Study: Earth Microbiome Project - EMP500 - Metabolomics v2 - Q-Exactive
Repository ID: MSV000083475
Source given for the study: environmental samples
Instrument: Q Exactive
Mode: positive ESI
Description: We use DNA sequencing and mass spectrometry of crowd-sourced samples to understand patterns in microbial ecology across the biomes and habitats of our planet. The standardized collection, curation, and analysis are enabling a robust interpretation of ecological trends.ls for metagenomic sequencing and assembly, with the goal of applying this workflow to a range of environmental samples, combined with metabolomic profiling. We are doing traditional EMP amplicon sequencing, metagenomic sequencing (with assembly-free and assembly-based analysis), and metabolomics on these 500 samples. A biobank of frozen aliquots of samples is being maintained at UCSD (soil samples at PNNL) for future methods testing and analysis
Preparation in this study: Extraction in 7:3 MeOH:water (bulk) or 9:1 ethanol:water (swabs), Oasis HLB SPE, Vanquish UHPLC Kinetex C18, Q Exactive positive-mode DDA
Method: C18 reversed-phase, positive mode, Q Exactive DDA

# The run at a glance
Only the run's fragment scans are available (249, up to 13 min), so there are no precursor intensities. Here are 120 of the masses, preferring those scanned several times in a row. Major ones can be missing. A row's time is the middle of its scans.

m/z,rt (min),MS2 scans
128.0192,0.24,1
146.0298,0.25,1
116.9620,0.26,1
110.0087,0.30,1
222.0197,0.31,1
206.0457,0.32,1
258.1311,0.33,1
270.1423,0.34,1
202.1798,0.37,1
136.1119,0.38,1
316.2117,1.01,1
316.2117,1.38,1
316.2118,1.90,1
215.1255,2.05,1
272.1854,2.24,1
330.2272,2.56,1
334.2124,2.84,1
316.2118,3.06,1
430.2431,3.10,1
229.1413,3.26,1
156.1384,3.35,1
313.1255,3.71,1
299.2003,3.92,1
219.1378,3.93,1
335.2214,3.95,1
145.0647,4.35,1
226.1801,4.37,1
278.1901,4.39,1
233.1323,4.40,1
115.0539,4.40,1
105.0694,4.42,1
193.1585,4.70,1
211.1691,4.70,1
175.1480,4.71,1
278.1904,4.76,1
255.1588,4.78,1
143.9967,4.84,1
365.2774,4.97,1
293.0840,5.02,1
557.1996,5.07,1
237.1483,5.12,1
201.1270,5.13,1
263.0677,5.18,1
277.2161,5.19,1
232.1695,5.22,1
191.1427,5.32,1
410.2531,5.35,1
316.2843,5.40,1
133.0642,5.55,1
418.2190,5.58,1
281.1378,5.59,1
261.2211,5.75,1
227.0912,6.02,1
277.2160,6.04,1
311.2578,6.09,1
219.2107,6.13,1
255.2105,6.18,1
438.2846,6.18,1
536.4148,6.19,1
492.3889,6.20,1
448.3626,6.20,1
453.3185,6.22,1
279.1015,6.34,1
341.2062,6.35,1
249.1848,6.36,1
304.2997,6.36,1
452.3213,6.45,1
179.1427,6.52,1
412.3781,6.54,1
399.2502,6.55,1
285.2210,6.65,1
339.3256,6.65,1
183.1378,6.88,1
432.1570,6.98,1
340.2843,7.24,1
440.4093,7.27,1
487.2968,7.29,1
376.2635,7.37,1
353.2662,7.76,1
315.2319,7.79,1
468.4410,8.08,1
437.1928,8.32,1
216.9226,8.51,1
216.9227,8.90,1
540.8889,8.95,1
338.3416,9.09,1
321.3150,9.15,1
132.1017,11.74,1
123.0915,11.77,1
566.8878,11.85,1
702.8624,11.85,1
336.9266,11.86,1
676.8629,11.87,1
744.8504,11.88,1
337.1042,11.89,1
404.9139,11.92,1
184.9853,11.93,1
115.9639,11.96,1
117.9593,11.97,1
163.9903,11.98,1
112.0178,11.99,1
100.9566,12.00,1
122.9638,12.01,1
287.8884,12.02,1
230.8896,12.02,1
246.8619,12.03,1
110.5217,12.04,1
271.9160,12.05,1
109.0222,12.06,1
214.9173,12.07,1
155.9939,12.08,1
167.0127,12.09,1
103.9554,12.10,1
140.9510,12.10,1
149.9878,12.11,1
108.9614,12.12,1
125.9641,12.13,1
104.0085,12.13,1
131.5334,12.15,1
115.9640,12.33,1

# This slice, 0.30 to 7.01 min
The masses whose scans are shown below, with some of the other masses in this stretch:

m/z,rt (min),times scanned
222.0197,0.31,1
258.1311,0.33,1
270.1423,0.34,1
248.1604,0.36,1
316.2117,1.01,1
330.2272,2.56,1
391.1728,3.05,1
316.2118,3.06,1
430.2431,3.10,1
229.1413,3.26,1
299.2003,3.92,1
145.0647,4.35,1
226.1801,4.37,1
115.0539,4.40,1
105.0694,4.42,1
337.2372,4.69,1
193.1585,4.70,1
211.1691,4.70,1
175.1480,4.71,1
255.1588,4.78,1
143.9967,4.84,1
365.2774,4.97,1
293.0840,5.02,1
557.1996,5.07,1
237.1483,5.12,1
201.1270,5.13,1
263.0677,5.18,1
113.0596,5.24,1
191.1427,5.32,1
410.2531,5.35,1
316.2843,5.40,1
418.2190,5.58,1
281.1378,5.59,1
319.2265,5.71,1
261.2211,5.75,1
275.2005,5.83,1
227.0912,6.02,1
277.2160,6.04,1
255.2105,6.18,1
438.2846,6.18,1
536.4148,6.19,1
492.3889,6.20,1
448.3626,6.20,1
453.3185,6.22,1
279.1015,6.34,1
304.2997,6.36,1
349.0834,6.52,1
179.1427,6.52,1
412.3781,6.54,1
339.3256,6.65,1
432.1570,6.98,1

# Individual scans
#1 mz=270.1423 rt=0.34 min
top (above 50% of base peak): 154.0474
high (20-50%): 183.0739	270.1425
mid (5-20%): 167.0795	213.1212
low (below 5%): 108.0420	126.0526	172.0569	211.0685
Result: Best ion formula, uncertain: C10H21N3NaO4+. Another ion of the same compound would help confirm this.
Annotated peaks: 270.1425 C10H21N3NaO4+ precursor; 213.1212 C8H18N2NaO3+; 183.0739 C6H12N2NaO3+; 167.0795 C6H12N2NaO2+; 154.0474 C5H9NNaO3+; 108.0420 C4H7NNaO+

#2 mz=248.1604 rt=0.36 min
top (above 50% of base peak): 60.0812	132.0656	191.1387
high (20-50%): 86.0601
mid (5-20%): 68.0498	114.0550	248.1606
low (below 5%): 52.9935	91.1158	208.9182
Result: Best ion formula, uncertain: C10H22N3O4+. Likely class: Carboxylic acids and derivatives.
Annotated peaks: 248.1606 C10H22N3O4+ precursor; 191.1387 C8H19N2O3+; 132.0656 C5H10NO3+; 114.0550 C5H8NO2+; 86.0601 C4H8NO+; 68.0498 C4H6N+; 60.0812 C3H10N+

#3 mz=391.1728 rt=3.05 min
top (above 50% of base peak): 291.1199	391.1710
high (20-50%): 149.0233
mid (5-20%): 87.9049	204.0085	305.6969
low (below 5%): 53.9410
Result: Best ion formula, uncertain: C19H28NaO7+.
Annotated peaks: 391.1710 C19H28NaO7+ precursor; 291.1199 C14H20NaO5+; 149.0233 C8H5O3+

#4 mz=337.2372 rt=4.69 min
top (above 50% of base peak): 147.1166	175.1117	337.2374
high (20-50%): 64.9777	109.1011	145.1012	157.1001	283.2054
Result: Ion formula C20H33O4+; adduct and structure open.
Annotated peaks: 337.2374 C20H33O4+ precursor; 283.2054 C20H27O+; 175.1117 C12H15O+; 157.1001 C12H13+; 147.1166 C11H15+; 145.1012 C11H13+; 109.1011 C8H13+

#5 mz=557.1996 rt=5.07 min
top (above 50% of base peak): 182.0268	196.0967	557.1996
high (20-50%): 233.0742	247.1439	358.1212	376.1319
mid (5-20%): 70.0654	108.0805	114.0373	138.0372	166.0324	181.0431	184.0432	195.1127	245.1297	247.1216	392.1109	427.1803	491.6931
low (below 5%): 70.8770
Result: Fragments with one fitting formula: 108.0805 C7H10N+, 70.0654 C4H8N+. Commonly read as 70.0654 (proline immonium), though other structures fit.

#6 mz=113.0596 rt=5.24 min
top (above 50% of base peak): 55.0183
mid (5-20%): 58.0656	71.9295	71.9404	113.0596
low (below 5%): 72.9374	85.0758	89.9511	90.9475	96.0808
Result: Ion formula C6H9O2+; adduct and structure open.
Annotated peaks: 113.0596 C6H9O2+ precursor; 55.0183 C3H3O+

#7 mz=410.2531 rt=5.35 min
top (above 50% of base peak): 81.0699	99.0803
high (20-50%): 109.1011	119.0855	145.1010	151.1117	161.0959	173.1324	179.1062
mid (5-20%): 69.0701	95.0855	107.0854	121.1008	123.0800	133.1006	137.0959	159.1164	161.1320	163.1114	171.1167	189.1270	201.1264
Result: C22H36NO6+; most likely C22H32O6 as [M+NH4]+. No structure assigned.
Annotated peaks: 201.1264 C14H17O+; 189.1270 C13H17O+; 179.1062 C11H15O2+; 173.1324 C13H17+; 171.1167 C13H15+; 163.1114 C11H15O+; 161.1320 C12H17+; 161.0959 C11H13O+; 159.1164 C12H15+; 151.1117 C10H15O+; 145.1010 C11H13+; 137.0959 C9H13O+; 133.1006 C10H13+; 123.0800 C8H11O+; 121.1008 C9H13+; 119.0855 C9H11+; 109.1011 C8H13+; 107.0854 C8H11+; 99.0803 C6H11O+; 95.0855 C7H11+; 81.0699 C6H9+; 69.0701 C5H9+

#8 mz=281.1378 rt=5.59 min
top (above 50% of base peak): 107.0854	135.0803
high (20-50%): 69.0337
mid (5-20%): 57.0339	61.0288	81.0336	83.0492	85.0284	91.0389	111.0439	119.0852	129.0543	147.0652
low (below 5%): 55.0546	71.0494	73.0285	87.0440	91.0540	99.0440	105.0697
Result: Ion formula C15H21O5+; adduct and structure open.
Chance of each structure for C15H22O6 [M+H-H2O]+: Cc1ccc(C2OC(CO)C(O)C(C(O)CO)O2)cc1C 27%; Cc1ccc(C2OCC(O)C(C(O)C(O)CO)O2)cc1C 9%; Cc1ccc(C2OCC(O)C(C(O)C(O)CO)O2)c(C)c1 7%; other 57%
Annotated peaks: 147.0652 C6H11O4+; 135.0803 C9H11O+; 129.0543 C6H9O3+; 119.0852 C9H11+; 111.0439 C6H7O2+; 107.0854 C8H11+; 91.0389 C3H7O3+; 85.0284 C4H5O2+; 83.0492 C5H7O+; 81.0336 C5H5O+; 69.0337 C4H5O+; 61.0288 C2H5O2+; 57.0339 C3H5O+

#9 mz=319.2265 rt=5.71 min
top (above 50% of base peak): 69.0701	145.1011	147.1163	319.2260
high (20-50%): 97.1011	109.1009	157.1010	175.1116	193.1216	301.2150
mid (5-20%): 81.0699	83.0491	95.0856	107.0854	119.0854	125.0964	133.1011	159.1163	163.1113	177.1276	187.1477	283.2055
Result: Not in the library, but it fragments like FA 18:4;O offset by +26.0157 = +C2H2. So [M+H]+ of C20H30O3. Treat the relationship as a lead only.
Annotated peaks: 319.2260 C20H31O3+ precursor; 301.2150 C20H29O2+; 283.2055 C20H27O+; 187.1477 C14H19+; 177.1276 C12H17O+; 175.1116 C12H15O+; 163.1113 C11H15O+; 159.1163 C12H15+; 157.1010 C12H13+; 147.1163 C11H15+; 145.1011 C11H13+; 133.1011 C10H13+; 125.0964 C8H13O+; 119.0854 C9H11+; 109.1009 C8H13+; 107.0854 C8H11+; 97.1011 C7H13+; 95.0856 C7H11+; 83.0491 C5H7O+; 81.0699 C6H9+; 69.0701 C5H9+

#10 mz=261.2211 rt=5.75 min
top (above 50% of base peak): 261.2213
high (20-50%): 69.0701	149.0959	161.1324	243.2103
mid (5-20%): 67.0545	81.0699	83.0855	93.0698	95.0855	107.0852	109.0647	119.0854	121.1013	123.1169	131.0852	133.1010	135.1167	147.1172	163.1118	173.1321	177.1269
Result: Ion formula C18H29O+; adduct and structure open.
Annotated peaks: 261.2213 C18H29O+ precursor; 243.2103 C18H27+; 177.1269 C12H17O+; 173.1321 C13H17+; 163.1118 C11H15O+; 161.1324 C12H17+; 149.0959 C10H13O+; 147.1172 C11H15+; 135.1167 C10H15+; 133.1010 C10H13+; 131.0852 C10H11+; 123.1169 C9H15+; 121.1013 C9H13+; 119.0854 C9H11+; 109.0647 C7H9O+; 107.0852 C8H11+; 95.0855 C7H11+; 93.0698 C7H9+; 83.0855 C6H11+; 81.0699 C6H9+; 69.0701 C5H9+; 67.0545 C5H7+

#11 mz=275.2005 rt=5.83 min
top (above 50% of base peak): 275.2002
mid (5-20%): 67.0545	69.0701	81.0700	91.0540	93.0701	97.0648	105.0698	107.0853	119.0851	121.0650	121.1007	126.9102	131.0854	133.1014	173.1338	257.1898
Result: Ion formula C18H27O2+; adduct and structure open.
Chance of each structure for C18H28O3 [M+H-H2O]+: FA 18:4+1O, CCC=CCC1C(=O)C=CC1CCCCCCCC(=O)O 13%; other 87%
Annotated peaks: 275.2002 C18H27O2+ precursor; 257.1898 C18H25O+; 133.1014 C10H13+; 131.0854 C10H11+; 121.1007 C9H13+; 121.0650 C8H9O+; 119.0851 C9H11+; 107.0853 C8H11+; 105.0698 C8H9+; 97.0648 C6H9O+; 93.0701 C7H9+; 91.0540 C7H7+; 81.0700 C6H9+; 69.0701 C5H9+; 67.0545 C5H7+

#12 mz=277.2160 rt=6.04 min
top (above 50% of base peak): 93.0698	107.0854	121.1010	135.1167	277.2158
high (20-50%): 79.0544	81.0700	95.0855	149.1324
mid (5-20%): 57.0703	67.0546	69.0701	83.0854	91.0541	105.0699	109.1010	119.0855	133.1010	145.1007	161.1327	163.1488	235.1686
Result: FA 18:3;O, C18H30O3, [M+H-H2O]+ (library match). Compound class: fatty acid.
Annotated peaks: 277.2158 C18H29O2+ precursor; 235.1686 C15H23O2+; 163.1488 C12H19+; 161.1327 C12H17+; 149.1324 C11H17+; 145.1007 C11H13+; 135.1167 C10H15+; 133.1010 C10H13+; 121.1010 C9H13+; 119.0855 C9H11+; 109.1010 C8H13+; 107.0854 C8H11+; 105.0699 C8H9+; 95.0855 C7H11+; 93.0698 C7H9+; 91.0541 C7H7+; 83.0854 C6H11+; 81.0700 C6H9+; 79.0544 C6H7+; 69.0701 C5H9+; 67.0546 C5H7+; 57.0703 C4H9+

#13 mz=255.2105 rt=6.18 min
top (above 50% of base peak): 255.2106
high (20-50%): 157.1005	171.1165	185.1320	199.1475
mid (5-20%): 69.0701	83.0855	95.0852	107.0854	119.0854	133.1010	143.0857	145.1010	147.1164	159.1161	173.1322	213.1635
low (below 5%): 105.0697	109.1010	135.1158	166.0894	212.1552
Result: Ion formula C19H27+; adduct and structure open.
Annotated peaks: 255.2106 C19H27+ precursor; 213.1635 C16H21+; 212.1552 C16H20+•; 199.1475 C15H19+; 185.1320 C14H17+; 173.1322 C13H17+; 171.1165 C13H15+; 159.1161 C12H15+; 157.1005 C12H13+; 147.1164 C11H15+; 145.1010 C11H13+; 143.0857 C11H11+; 135.1158 C10H15+; 133.1010 C10H13+; 119.0854 C9H11+; 109.1010 C8H13+; 107.0854 C8H11+; 105.0697 C8H9+; 95.0852 C7H11+; 83.0855 C6H11+; 69.0701 C5H9+

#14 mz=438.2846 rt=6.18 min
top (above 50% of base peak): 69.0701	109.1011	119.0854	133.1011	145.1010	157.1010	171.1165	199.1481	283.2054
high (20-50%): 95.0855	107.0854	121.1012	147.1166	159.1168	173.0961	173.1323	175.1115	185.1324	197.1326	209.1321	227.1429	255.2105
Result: C24H40NO6+; most likely C24H36O6 as [M+NH4]+. No structure assigned.
Annotated peaks: 255.2105 C19H27+; 227.1429 C16H19O+; 209.1321 C16H17+; 199.1481 C15H19+; 197.1326 C15H17+; 185.1324 C14H17+; 175.1115 C12H15O+; 173.1323 C13H17+; 173.0961 C12H13O+; 171.1165 C13H15+; 159.1168 C12H15+; 157.1010 C12H13+; 147.1166 C11H15+; 145.1010 C11H13+; 133.1011 C10H13+; 121.1012 C9H13+; 119.0854 C9H11+; 109.1011 C8H13+; 107.0854 C8H11+; 95.0855 C7H11+; 69.0701 C5H9+

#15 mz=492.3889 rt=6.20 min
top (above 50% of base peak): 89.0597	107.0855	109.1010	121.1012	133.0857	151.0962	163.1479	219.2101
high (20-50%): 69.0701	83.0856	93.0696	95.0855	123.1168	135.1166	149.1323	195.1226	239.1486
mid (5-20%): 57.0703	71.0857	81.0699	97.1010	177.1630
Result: C26H54NO7+; most likely C26H50O7 as [M+NH4]+. No structure assigned.
Annotated peaks: 239.1486 C10H23O6+; 219.2101 C16H27+; 195.1226 C8H19O5+; 177.1630 C13H21+; 163.1479 C12H19+; 151.0962 C6H15O4+; 149.1323 C11H17+; 135.1166 C10H15+; 123.1168 C9H15+; 121.1012 C9H13+; 109.1010 C8H13+; 107.0855 C8H11+; 97.1010 C7H13+; 95.0855 C7H11+; 93.0696 C7H9+; 83.0856 C6H11+; 81.0699 C6H9+; 71.0857 C5H11+; 69.0701 C5H9+; 57.0703 C4H9+

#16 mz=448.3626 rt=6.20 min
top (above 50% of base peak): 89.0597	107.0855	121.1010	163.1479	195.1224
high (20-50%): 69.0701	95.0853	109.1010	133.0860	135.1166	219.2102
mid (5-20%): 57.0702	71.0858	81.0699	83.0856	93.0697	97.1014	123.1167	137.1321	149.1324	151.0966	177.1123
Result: C24H50NO6+; most likely C24H46O6 as [M+NH4]+. No structure assigned.
Annotated peaks: 219.2102 C16H27+; 195.1224 C8H19O5+; 163.1479 C12H19+; 151.0966 C6H15O4+; 149.1324 C11H17+; 137.1321 C10H17+; 135.1166 C10H15+; 123.1167 C9H15+; 121.1010 C9H13+; 109.1010 C8H13+; 107.0855 C8H11+; 97.1014 C7H13+; 95.0853 C7H11+; 93.0697 C7H9+; 83.0856 C6H11+; 81.0699 C6H9+; 71.0858 C5H11+; 69.0701 C5H9+; 57.0702 C4H9+

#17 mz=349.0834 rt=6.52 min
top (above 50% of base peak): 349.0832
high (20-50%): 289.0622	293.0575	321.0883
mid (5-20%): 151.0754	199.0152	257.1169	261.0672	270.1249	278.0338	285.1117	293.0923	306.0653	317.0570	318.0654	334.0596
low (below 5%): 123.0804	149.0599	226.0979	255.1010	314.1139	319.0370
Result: [M+H]+ of C18H17ClO5; probably COc1cc(C)c2c(c1C)OC(=O)c1c(C)c(Cl)c(O)c(C)c1O2 or a near isomer.
Chance of each structure for C18H17ClO5 [M+H]+: COc1cc(C)c2c(c1C)OC(=O)c1c(C)c(Cl)c(O)c(C)c1O2 48%; COc1c(C)c2c(c(C)c1Cl)Oc1c(C)c(O)cc(C)c1C(=O)O2 18%; other 34%
Annotated peaks: 349.0832 C18H18ClO5+ precursor; 334.0596 C17H15ClO5+•; 321.0883 C17H18ClO4+; 319.0370 C16H12ClO5+; 318.0654 C17H15ClO4+•; 317.0570 C17H14ClO4+; 306.0653 C16H15ClO4+•; 293.0575 C15H14ClO4+; 289.0622 C16H14ClO3+; 285.1117 C17H17O4+; 278.0338 C14H11ClO4+•; 270.1249 C17H18O3+•; 261.0672 C15H14ClO2+; 257.1169 C16H17O3+; 255.1010 C16H15O3+; 199.0152 C9H8ClO3+; 151.0754 C9H11O2+; 149.0599 C9H9O2+; 123.0804 C8H11O+

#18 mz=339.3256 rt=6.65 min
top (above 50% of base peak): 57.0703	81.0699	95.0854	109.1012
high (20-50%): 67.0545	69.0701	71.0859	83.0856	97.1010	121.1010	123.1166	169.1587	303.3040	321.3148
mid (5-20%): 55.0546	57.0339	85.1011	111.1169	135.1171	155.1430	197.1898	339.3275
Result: C22H43O2+; most likely C22H44O3 as [M+H-H2O]+. No structure assigned. Likely class: Fatty Acyls.
Annotated peaks: 339.3275 C22H43O2+ precursor; 321.3148 C22H41O+; 303.3040 C22H39+; 197.1898 C13H25O+; 169.1587 C11H21O+; 155.1430 C10H19O+; 135.1171 C10H15+; 123.1166 C9H15+; 121.1010 C9H13+; 111.1169 C8H15+; 109.1012 C8H13+; 97.1010 C7H13+; 95.0854 C7H11+; 85.1011 C6H13+; 83.0856 C6H11+; 81.0699 C6H9+; 71.0859 C5H11+; 69.0701 C5H9+; 67.0545 C5H7+; 57.0703 C4H9+; 57.0339 C3H5O+; 55.0546 C4H7+

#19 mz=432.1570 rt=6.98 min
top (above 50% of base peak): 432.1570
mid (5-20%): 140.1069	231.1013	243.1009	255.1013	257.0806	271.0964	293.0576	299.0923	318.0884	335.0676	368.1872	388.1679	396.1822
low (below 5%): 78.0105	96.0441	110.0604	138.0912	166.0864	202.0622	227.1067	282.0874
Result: Losses from the precursor: CO2 to 388.1679. Fragments with one fitting formula: 166.0864 C9H12NO2+, 140.1069 C8H14NO+, 138.0912 C8H12NO+, 110.0604 C6H8NO+, 96.0441 C5H6NO+.

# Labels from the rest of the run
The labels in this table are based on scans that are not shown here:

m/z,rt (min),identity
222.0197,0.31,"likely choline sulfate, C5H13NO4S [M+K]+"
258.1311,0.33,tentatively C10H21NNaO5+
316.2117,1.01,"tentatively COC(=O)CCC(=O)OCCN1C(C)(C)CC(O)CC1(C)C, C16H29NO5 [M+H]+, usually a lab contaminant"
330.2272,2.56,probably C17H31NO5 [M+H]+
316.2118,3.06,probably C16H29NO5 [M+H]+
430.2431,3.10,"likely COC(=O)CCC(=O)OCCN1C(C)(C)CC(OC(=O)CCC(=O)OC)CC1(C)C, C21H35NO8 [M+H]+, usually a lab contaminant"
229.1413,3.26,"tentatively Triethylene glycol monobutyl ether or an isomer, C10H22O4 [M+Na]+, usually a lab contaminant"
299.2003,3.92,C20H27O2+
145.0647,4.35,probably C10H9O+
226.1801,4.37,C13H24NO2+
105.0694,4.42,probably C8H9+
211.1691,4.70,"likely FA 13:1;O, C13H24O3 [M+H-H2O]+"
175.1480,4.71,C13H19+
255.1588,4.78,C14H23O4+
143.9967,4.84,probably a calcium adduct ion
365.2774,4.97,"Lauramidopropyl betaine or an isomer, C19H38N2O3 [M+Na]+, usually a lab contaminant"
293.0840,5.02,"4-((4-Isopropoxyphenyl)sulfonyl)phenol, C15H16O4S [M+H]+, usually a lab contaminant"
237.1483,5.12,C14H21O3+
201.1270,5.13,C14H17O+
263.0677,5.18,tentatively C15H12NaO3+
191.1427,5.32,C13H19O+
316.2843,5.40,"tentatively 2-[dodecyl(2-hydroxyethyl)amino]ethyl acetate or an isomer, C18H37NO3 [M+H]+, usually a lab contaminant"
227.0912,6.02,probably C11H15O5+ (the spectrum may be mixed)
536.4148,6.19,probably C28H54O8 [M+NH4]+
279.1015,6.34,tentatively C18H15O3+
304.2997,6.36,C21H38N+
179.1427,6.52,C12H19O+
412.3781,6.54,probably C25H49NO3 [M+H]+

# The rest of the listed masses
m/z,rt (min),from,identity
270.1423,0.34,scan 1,tentatively C10H21N3NaO4+
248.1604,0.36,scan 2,tentatively C10H22N3O4+
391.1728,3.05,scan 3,tentatively C19H28NaO7+
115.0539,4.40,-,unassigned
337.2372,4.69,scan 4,C20H33O4+
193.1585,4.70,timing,probably [M+H-2H2O]+ of the molecule that gives 211.1691 (likely FA 13:1;O)
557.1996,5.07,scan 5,unassigned
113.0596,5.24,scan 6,C6H9O2+
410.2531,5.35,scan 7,probably C22H32O6 [M+NH4]+
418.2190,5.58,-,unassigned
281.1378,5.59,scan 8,C15H21O5+
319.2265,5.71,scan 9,probably C20H30O3 [M+H]+
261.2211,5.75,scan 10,C18H29O+
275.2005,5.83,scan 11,C18H27O2+
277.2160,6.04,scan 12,"putatively FA 18:3;O, C18H30O3 [M+H-H2O]+"
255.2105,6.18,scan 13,C19H27+
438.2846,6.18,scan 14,probably C24H36O6 [M+NH4]+
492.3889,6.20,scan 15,probably C26H50O7 [M+NH4]+
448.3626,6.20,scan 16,probably C24H46O6 [M+NH4]+
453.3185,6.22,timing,probably [M+Na]+ of the molecule that gives 448.3626 (C24H46O6)
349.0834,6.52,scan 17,"likely COc1cc(C)c2c(c1C)OC(=O)c1c(C)c(Cl)c(O)c(C)c1O2 or an isomer, C18H17ClO5 [M+H]+"
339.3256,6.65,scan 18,probably C22H44O3 [M+H-H2O]+
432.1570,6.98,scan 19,unassigned

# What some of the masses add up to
- At 4.70 min, 2 masses probably come from one molecule, likely FA 13:1;O (C13H24O3): 211.1691 [M+H-H2O]+ and 193.1585 [M+H-2H2O]+.
- At 6.20 min, 2 masses probably come from one molecule, C24H46O6: 448.3626 [M+NH4]+ and 453.3185 [M+Na]+.